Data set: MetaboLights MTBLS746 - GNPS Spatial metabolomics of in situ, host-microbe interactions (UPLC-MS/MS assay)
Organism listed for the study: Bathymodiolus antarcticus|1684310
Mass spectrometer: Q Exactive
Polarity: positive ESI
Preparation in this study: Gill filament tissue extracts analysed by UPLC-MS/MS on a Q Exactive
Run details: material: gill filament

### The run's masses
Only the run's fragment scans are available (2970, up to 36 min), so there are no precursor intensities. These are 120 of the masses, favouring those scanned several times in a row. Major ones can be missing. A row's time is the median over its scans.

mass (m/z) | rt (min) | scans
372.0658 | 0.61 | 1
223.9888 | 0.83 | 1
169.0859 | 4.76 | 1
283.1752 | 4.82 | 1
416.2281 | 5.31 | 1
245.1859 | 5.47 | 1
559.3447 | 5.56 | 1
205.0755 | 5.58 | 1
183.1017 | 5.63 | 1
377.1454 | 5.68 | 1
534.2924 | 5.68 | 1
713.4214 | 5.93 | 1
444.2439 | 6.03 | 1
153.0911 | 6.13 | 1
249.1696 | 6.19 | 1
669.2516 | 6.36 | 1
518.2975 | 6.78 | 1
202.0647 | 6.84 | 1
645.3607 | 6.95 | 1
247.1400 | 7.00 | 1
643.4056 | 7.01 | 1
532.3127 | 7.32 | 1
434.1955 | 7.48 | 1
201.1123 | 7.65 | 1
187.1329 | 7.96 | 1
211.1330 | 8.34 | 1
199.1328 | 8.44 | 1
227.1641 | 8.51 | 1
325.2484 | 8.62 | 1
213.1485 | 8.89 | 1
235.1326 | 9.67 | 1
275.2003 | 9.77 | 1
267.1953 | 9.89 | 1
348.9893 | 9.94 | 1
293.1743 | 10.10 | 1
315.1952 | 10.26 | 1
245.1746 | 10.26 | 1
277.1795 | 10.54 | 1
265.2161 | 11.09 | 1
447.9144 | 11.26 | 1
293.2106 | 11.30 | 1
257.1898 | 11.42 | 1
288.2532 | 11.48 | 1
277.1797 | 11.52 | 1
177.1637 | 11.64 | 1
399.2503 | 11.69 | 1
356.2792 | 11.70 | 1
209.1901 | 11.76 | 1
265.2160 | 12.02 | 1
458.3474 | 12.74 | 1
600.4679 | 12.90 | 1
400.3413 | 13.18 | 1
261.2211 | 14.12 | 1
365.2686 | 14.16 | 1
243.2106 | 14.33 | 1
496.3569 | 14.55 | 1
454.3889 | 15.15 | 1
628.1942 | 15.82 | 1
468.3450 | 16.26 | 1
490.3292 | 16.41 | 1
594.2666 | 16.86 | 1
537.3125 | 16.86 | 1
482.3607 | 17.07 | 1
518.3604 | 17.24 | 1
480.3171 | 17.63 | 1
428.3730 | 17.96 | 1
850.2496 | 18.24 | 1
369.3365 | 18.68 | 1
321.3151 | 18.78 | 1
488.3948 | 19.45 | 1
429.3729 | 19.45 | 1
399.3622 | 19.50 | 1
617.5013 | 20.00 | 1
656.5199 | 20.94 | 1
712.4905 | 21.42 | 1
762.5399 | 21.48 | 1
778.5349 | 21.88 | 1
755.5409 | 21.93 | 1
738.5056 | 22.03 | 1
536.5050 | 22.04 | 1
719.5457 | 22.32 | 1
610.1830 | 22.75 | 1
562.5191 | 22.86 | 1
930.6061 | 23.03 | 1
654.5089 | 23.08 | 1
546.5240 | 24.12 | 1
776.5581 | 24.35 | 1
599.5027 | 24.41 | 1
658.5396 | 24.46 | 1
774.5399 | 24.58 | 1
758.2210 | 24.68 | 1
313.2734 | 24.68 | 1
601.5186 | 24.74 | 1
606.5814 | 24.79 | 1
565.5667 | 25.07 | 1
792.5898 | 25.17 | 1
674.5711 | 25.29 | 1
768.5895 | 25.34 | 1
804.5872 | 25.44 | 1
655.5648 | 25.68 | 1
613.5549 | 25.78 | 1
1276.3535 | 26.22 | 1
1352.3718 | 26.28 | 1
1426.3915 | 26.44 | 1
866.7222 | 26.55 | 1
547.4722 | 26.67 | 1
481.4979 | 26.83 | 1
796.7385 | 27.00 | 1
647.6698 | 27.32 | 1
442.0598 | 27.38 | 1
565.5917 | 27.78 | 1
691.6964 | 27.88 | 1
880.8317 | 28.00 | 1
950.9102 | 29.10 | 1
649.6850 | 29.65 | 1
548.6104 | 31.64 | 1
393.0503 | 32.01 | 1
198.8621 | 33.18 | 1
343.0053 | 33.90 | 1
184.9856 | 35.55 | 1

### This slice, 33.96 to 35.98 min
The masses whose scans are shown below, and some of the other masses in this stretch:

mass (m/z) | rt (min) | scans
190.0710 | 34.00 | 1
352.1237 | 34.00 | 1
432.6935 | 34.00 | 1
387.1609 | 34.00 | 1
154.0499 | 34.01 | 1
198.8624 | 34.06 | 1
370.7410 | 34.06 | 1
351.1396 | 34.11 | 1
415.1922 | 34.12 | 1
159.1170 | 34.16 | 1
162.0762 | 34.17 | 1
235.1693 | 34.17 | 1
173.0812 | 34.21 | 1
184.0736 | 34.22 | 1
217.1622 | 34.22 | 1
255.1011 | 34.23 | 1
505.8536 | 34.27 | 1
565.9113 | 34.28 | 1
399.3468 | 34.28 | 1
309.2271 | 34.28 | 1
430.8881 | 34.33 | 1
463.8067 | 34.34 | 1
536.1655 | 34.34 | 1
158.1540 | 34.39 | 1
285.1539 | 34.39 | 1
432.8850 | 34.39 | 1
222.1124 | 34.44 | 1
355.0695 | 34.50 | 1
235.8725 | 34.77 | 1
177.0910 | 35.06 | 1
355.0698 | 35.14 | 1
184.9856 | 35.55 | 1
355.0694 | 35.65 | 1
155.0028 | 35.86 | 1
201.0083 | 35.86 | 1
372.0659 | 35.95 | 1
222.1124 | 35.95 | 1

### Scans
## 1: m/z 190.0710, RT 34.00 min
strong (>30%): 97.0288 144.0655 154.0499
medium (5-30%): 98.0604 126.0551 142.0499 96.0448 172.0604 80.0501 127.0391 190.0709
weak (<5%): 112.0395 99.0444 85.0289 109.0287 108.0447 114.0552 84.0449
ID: The ion is C7H12NO5+.
Peak formulas, by exact mass: 80.0501: C5H6N+ | 96.0448: C5H6NO+ (loss of C2H6O4) | 97.0288: C5H5O2+ (loss of C2H7NO3) | 98.0604: C5H8NO+ (loss of C2H4O4) | 126.0551: C6H8NO2+ (loss of CH2O2 + H2O) | 127.0391: C6H7O3+ (loss of CH5NO2) | 142.0499: C6H8NO3+ (loss of CH4O2) | 144.0655: C6H10NO3+ (loss of CH2O2) | 154.0499: C7H8NO3+ (loss of 2 H2O) | 172.0604: C7H10NO4+ (loss of H2O) | 190.0709: C7H12NO5+ precursor

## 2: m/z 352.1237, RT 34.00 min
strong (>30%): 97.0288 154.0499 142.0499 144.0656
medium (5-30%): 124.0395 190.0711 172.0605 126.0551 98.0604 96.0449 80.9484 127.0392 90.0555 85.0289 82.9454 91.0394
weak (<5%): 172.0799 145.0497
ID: The ion is C13H22NO10+. Likely class: Organooxygen compounds.
Peak formulas, by exact mass: 85.0289: C4H5O2+ | 90.0555: C3H8NO2+ | 91.0394: C3H7O3+ | 96.0449: C5H6NO+ | 97.0288: C5H5O2+ | 98.0604: C5H8NO+ | 124.0395: C6H6NO2+ | 126.0551: C6H8NO2+ | 127.0392: C6H7O3+ | 142.0499: C6H8NO3+ | 144.0656: C6H10NO3+ | 154.0499: C7H8NO3+ | 172.0605: C7H10NO4+ | 190.0711: C7H12NO5+

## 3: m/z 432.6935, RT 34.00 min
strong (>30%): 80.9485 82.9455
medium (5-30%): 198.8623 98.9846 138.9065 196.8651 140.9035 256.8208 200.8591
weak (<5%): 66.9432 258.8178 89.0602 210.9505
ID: Reads as inorganic or metal-containing ion.

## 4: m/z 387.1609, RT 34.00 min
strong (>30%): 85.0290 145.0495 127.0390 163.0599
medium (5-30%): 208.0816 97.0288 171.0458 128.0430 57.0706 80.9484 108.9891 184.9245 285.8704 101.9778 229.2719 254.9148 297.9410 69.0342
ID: By mass alone: 127.0390 C6H7O3+, 97.0288 C5H5O2+, 85.0290 C4H5O2+. No formula scored well. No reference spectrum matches.

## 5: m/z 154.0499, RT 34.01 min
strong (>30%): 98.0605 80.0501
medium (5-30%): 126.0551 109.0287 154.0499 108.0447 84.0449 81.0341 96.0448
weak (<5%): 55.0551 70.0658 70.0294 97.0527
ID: The ion is C7H8NO3+.
Peak formulas, by exact mass: 55.0551: C4H7+ (loss of C3HNO3) | 70.0658: C4H8N+ (loss of C3O3) | 80.0501: C5H6N+ (loss of C2H2O3) | 81.0341: C5H5O+ (loss of C2H3NO2) | 84.0449: C4H6NO+ (loss of C3H2O2) | 96.0448: C5H6NO+ (loss of C2H2O2) | 98.0605: C5H8NO+ (loss of C2O2) | 108.0447: C6H6NO+ (loss of CH2O2) | 109.0287: C6H5O2+ (loss of CH3NO) | 126.0551: C6H8NO2+ (loss of CO) | 154.0499: C7H8NO3+ precursor

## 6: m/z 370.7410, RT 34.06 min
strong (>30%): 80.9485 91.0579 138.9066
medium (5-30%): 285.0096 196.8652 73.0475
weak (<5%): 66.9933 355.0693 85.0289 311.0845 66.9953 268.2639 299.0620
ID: Reads as salt cluster ion (Cl6Na7+).

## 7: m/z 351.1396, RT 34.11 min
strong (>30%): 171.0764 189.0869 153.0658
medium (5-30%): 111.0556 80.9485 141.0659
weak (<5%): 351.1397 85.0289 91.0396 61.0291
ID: Ion C13H23N2O9+, likely [M+H]+ of C13H22N2O9; structure open.
Peak formulas, by exact mass: 85.0289: C4H5O2+ | 111.0556: C5H7N2O+ | 141.0659: C6H9N2O2+ | 153.0658: C7H9N2O2+ | 171.0764: C7H11N2O3+ | 189.0869: C7H13N2O4+ | 351.1397: C13H23N2O9+ precursor

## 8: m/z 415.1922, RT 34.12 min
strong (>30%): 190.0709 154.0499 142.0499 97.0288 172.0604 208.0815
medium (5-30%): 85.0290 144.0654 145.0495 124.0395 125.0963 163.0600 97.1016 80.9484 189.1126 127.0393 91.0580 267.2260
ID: By mass alone: 154.0499 C7H8NO3+, 142.0499 C6H8NO3+, 127.0393 C6H7O3+, 125.0963 C8H13O+, 124.0395 C6H6NO2+, 97.1016 C7H13+, 97.0288 C5H5O2+, 85.0290 C4H5O2+. No formula scored well. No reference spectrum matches.

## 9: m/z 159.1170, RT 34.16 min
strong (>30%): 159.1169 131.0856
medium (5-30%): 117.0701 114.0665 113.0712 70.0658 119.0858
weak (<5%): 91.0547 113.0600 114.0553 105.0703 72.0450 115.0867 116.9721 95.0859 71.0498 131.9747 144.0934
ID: Losses from the precursor: C2H4 to 131.0856, C3H6 to 117.0701, C5H8 to 91.0547. By mass alone: 131.0856 C10H11+, 119.0858 C9H11+, 117.0701 C9H9+, 105.0703 C8H9+, 91.0547 C7H7+. No formula scored well. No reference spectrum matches.

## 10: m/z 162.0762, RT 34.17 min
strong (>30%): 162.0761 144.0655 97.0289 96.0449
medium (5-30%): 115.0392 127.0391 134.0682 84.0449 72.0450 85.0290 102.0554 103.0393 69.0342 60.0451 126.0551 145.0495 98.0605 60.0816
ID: Level 4: C6H12NO4+.
Peak formulas, by exact mass: 60.0451: C2H6NO+ | 60.0816: C3H10N+ | 69.0342: C4H5O+ (loss of C2H7NO3) | 72.0450: C3H6NO+ (loss of C3H6O3) | 84.0449: C4H6NO+ (loss of C2H6O3) | 85.0290: C4H5O2+ (loss of C2H7NO2) | 96.0449: C5H6NO+ | 97.0289: C5H5O2+ | 98.0605: C5H8NO+ (loss of CH2O2 + H2O) | 102.0554: C4H8NO2+ (loss of C2H4O2) | 103.0393: C4H7O3+ (loss of C2H5NO) | 115.0392: C5H7O3+ (loss of CH5NO) | 126.0551: C6H8NO2+ (loss of 2 H2O) | 127.0391: C6H7O3+ (loss of H2O + NH3) | 144.0655: C6H10NO3+ (loss of H2O) | 145.0495: C6H9O4+ (loss of NH3) | 162.0761: C6H12NO4+ precursor

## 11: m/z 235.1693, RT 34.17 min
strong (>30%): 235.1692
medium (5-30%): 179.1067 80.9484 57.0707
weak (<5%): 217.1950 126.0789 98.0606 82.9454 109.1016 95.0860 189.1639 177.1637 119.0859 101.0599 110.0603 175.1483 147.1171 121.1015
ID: Ion C15H23O2+, likely [M+H]+ of C15H22O2; structure open.
Peak formulas, by exact mass: 57.0707: C4H9+ | 95.0860: C7H11+ | 101.0599: C5H9O2+ | 109.1016: C8H13+ | 119.0859: C9H11+ | 121.1015: C9H13+ | 147.1171: C11H15+ (loss of C4H8O2) | 175.1483: C13H19+ (loss of C2H4O2) | 177.1637: C13H21+ (loss of C2H2O2) | 179.1067: C11H15O2+ (loss of C4H8) | 189.1639: C14H21+ (loss of CH2O2) | 235.1692: C15H23O2+ precursor
Chance of each structure for C15H22O2 [M+H]+: 3,5-Ditert-butyl-4-hydroxybenzaldehyde, CC(C)(C)c1cc(C=O)cc(C(C)(C)C)c1O, p=0.17 | 3,5-Di-tert-butylsalicylaldehyde, CC(C)(C)c1cc(C=O)c(O)c(C(C)(C)C)c1, p=0.11 | 2-methylpropyl 4-butylbenzoate, CCCCc1ccc(C(=O)OCC(C)C)cc1, p=0.04 | something else, p=0.68

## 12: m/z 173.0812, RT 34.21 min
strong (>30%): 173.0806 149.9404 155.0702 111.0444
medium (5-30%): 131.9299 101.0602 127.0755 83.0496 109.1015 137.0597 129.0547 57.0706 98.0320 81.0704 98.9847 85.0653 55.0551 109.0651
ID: The ion is C8H13O4+.
Peak formulas, by exact mass: 55.0551: C4H7+ | 57.0706: C4H9+ | 81.0704: C6H9+ (loss of C2H4O4) | 83.0496: C5H7O+ (loss of C3H6O3) | 85.0653: C5H9O+ (loss of C3H4O3) | 101.0602: C5H9O2+ (loss of C3H4O2) | 109.0651: C7H9O+ (loss of CH2O2 + H2O) | 111.0444: C6H7O2+ (loss of C2H6O2) | 127.0755: C7H11O2+ (loss of CH2O2) | 129.0547: C6H9O3+ (loss of C2H4O) | 137.0597: C8H9O2+ (loss of 2 H2O) | 155.0702: C8H11O3+ (loss of H2O) | 173.0806: C8H13O4+ precursor

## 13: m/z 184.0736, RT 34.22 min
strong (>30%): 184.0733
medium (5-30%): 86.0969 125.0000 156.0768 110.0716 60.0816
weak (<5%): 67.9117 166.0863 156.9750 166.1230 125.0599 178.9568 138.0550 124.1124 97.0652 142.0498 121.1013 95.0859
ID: Losses from the precursor: C3H9N to 125.0000, H3PO4 to 86.0969. By mass alone: 156.0768 C6H10N3O2+, 110.0716 C5H8N3+, 86.0969 C5H12N+. Possible markers: 110.0716 (histidine immonium). No formula scored well. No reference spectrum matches.

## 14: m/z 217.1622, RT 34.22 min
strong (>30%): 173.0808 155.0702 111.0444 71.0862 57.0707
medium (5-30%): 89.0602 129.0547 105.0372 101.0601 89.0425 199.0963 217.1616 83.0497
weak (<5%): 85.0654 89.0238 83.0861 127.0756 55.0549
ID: By mass alone: 71.0862 C5H11+. No formula scored well. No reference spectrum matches.

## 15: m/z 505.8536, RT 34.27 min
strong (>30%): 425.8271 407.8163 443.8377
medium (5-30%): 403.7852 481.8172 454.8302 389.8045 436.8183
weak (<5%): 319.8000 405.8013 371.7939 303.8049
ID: Reads as inorganic or metal-containing ion.

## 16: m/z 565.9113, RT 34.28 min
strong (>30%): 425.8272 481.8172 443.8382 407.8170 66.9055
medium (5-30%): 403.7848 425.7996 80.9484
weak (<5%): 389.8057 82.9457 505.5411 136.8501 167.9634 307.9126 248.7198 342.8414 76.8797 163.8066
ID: Reads as inorganic or metal-containing ion.

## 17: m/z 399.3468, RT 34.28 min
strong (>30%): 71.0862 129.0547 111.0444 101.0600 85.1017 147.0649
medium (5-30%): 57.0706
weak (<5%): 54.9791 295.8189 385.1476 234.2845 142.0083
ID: Ion C24H47O4+, likely [M+H]+ of C24H46O4; structure open. Likely class: Fatty Acyls.
Peak formulas, by exact mass: 57.0706: C4H9+ | 71.0862: C5H11+ | 85.1017: C6H13+ | 101.0600: C5H9O2+ | 111.0444: C6H7O2+ | 129.0547: C6H9O3+ | 147.0649: C6H11O4+
Chance of each structure for C24H46O4 [M+H]+: bis(7-methyloctyl) hexanedioate, CC(C)CCCCCCOC(=O)CCCCC(=O)OCCCCCCC(C)C, p=0.16 | dinonyl hexanedioate, CCCCCCCCCOC(=O)CCCCC(=O)OCCCCCCCCC, p=0.03 | something else, p=0.81

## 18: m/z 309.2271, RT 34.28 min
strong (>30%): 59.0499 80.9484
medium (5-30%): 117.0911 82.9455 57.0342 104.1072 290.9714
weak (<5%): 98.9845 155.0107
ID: Tentative composition C15H33O6+. This spectrum alone may not be enough to confirm it.
Peak formulas, by exact mass: 57.0342: C3H5O+ | 59.0499: C3H7O+ | 117.0911: C6H13O2+

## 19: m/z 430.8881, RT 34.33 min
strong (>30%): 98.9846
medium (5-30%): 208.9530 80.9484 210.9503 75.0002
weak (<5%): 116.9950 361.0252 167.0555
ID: Reads as inorganic or metal-containing ion.

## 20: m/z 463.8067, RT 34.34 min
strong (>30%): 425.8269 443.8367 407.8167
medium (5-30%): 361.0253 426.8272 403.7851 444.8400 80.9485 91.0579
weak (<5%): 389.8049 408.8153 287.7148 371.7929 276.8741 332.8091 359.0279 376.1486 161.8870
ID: Reads as inorganic or metal-containing ion.

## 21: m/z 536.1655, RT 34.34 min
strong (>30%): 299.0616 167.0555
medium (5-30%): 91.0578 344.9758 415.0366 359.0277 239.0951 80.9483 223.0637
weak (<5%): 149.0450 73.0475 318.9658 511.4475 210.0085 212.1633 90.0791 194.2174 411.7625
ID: Reads as siloxane background ion.

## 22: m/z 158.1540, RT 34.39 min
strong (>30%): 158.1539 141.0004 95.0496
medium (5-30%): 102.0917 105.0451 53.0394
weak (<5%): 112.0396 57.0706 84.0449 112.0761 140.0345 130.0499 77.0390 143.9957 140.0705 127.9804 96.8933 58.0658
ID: Ion C9H20NO+, likely [M+H]+ of C9H19NO; structure open.

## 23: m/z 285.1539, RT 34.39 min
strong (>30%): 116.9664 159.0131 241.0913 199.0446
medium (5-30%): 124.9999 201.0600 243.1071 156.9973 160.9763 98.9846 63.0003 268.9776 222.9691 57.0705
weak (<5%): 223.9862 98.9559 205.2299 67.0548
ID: Losses from the precursor: C3H6 to 243.1071. By mass alone: 57.0705 C4H9+. No formula scored well. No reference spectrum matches.

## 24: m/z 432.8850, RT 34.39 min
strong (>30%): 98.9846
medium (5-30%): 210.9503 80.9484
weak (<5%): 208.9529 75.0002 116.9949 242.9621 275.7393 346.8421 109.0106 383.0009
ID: Reads as inorganic or metal-containing ion.

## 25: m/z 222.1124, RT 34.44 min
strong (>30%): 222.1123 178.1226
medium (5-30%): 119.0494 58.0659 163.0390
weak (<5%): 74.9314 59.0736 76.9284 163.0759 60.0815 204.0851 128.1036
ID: The ion is C12H16NO3+.
Peak formulas, by exact mass: 58.0659: C3H8N+ | 60.0815: C3H10N+ | 119.0494: C8H7O+ | 163.0390: C9H7O3+ (loss of C3H9N) | 163.0759: C10H11O2+ (loss of C2H5NO) | 178.1226: C11H16NO+ (loss of CO2) | 222.1123: C12H16NO3+ precursor
Chance of each structure for C12H16NO3 [M]+: C[N+](C)(C)CC(=O)c1ccc(C(=O)O)cc1 (in silico), p=0.09 | C[N+](C)(C)C(C(=O)O)C(=O)c1ccccc1 (in silico), p=0.07 | something else, p=0.84

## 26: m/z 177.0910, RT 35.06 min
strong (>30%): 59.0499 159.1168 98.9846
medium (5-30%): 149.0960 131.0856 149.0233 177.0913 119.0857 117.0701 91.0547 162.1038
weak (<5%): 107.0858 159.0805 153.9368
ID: The ion is C11H13O2+.
Peak formulas, by exact mass: 59.0499: C3H7O+ | 91.0547: C7H7+ (loss of C4H6O2) | 117.0701: C9H9+ (loss of C2H4O2) | 119.0857: C9H11+ (loss of C2H2O2) | 131.0856: C10H11+ (loss of CH2O2) | 149.0960: C10H13O+ (loss of CO) | 177.0913: C11H13O2+ precursor
Chance of each structure for C11H12O2 [M+H]+: Cinnamyl acetate, CC(=O)OCC=Cc1ccccc1, p=0.19 | something else, p=0.81

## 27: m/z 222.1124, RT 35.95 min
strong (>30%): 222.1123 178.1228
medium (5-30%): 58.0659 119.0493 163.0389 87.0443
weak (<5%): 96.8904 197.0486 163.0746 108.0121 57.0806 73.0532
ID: The ion is C12H16NO3+.
Peak formulas, by exact mass: 58.0659: C3H8N+ | 87.0443: C4H7O2+ | 119.0493: C8H7O+ | 163.0389: C9H7O3+ (loss of C3H9N) | 178.1228: C11H16NO+ (loss of CO2) | 222.1123: C12H16NO3+ precursor
Chance of each structure for C12H16NO3 [M]+: C[N+](C)(C)CC(=O)c1ccc(C(=O)O)cc1 (in silico), p=0.09 | C[N+](C)(C)C(C(=O)O)C(=O)c1ccccc1 (in silico), p=0.07 | something else, p=0.84

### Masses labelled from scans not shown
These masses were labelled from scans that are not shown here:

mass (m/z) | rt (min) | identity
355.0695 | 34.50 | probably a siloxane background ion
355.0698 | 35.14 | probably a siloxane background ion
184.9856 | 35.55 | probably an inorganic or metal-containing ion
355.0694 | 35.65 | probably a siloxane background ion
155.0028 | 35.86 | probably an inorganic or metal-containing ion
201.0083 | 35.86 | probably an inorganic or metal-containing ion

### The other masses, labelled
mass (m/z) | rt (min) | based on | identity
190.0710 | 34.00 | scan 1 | C7H12NO5+
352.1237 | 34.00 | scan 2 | C13H22NO10+
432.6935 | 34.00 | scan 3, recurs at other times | probably an inorganic or metal-containing ion (perhaps background, or a peak's tail)
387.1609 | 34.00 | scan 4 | unknown
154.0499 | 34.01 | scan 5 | C7H8NO3+
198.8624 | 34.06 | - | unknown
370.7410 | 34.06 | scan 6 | probably a salt cluster ion
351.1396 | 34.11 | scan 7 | probably C13H22N2O9 [M+H]+
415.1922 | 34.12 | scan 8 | unknown
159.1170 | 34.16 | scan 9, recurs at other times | unknown (perhaps background, or a peak's tail)
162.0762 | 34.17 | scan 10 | C6H12NO4+
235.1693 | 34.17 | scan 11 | probably C15H22O2 [M+H]+
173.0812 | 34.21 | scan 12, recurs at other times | C8H13O4+ (perhaps background, or a peak's tail)
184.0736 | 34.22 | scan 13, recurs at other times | unknown (perhaps background, or a peak's tail)
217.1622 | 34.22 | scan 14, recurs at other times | unknown (perhaps background, or a peak's tail)
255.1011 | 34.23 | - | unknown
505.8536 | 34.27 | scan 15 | probably an inorganic or metal-containing ion
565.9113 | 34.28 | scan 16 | probably an inorganic or metal-containing ion
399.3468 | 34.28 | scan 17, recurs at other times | probably C24H46O4 [M+H]+ (perhaps background, or a peak's tail)
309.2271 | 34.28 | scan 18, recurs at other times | tentatively C15H33O6+ (perhaps background, or a peak's tail)
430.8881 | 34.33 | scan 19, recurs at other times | probably an inorganic or metal-containing ion (perhaps background, or a peak's tail)
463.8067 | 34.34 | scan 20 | probably an inorganic or metal-containing ion
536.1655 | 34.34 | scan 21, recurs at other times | probably a siloxane background ion (perhaps background, or a peak's tail)
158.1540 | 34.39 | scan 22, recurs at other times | probably C9H19NO [M+H]+ (perhaps background, or a peak's tail)
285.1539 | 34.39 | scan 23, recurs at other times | unknown (perhaps background, or a peak's tail)
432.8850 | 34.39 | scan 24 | probably an inorganic or metal-containing ion
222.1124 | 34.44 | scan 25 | C12H16NO3+
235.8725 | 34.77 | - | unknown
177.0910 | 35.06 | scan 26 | C11H13O2+
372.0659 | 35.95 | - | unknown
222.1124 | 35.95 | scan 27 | C12H16NO3+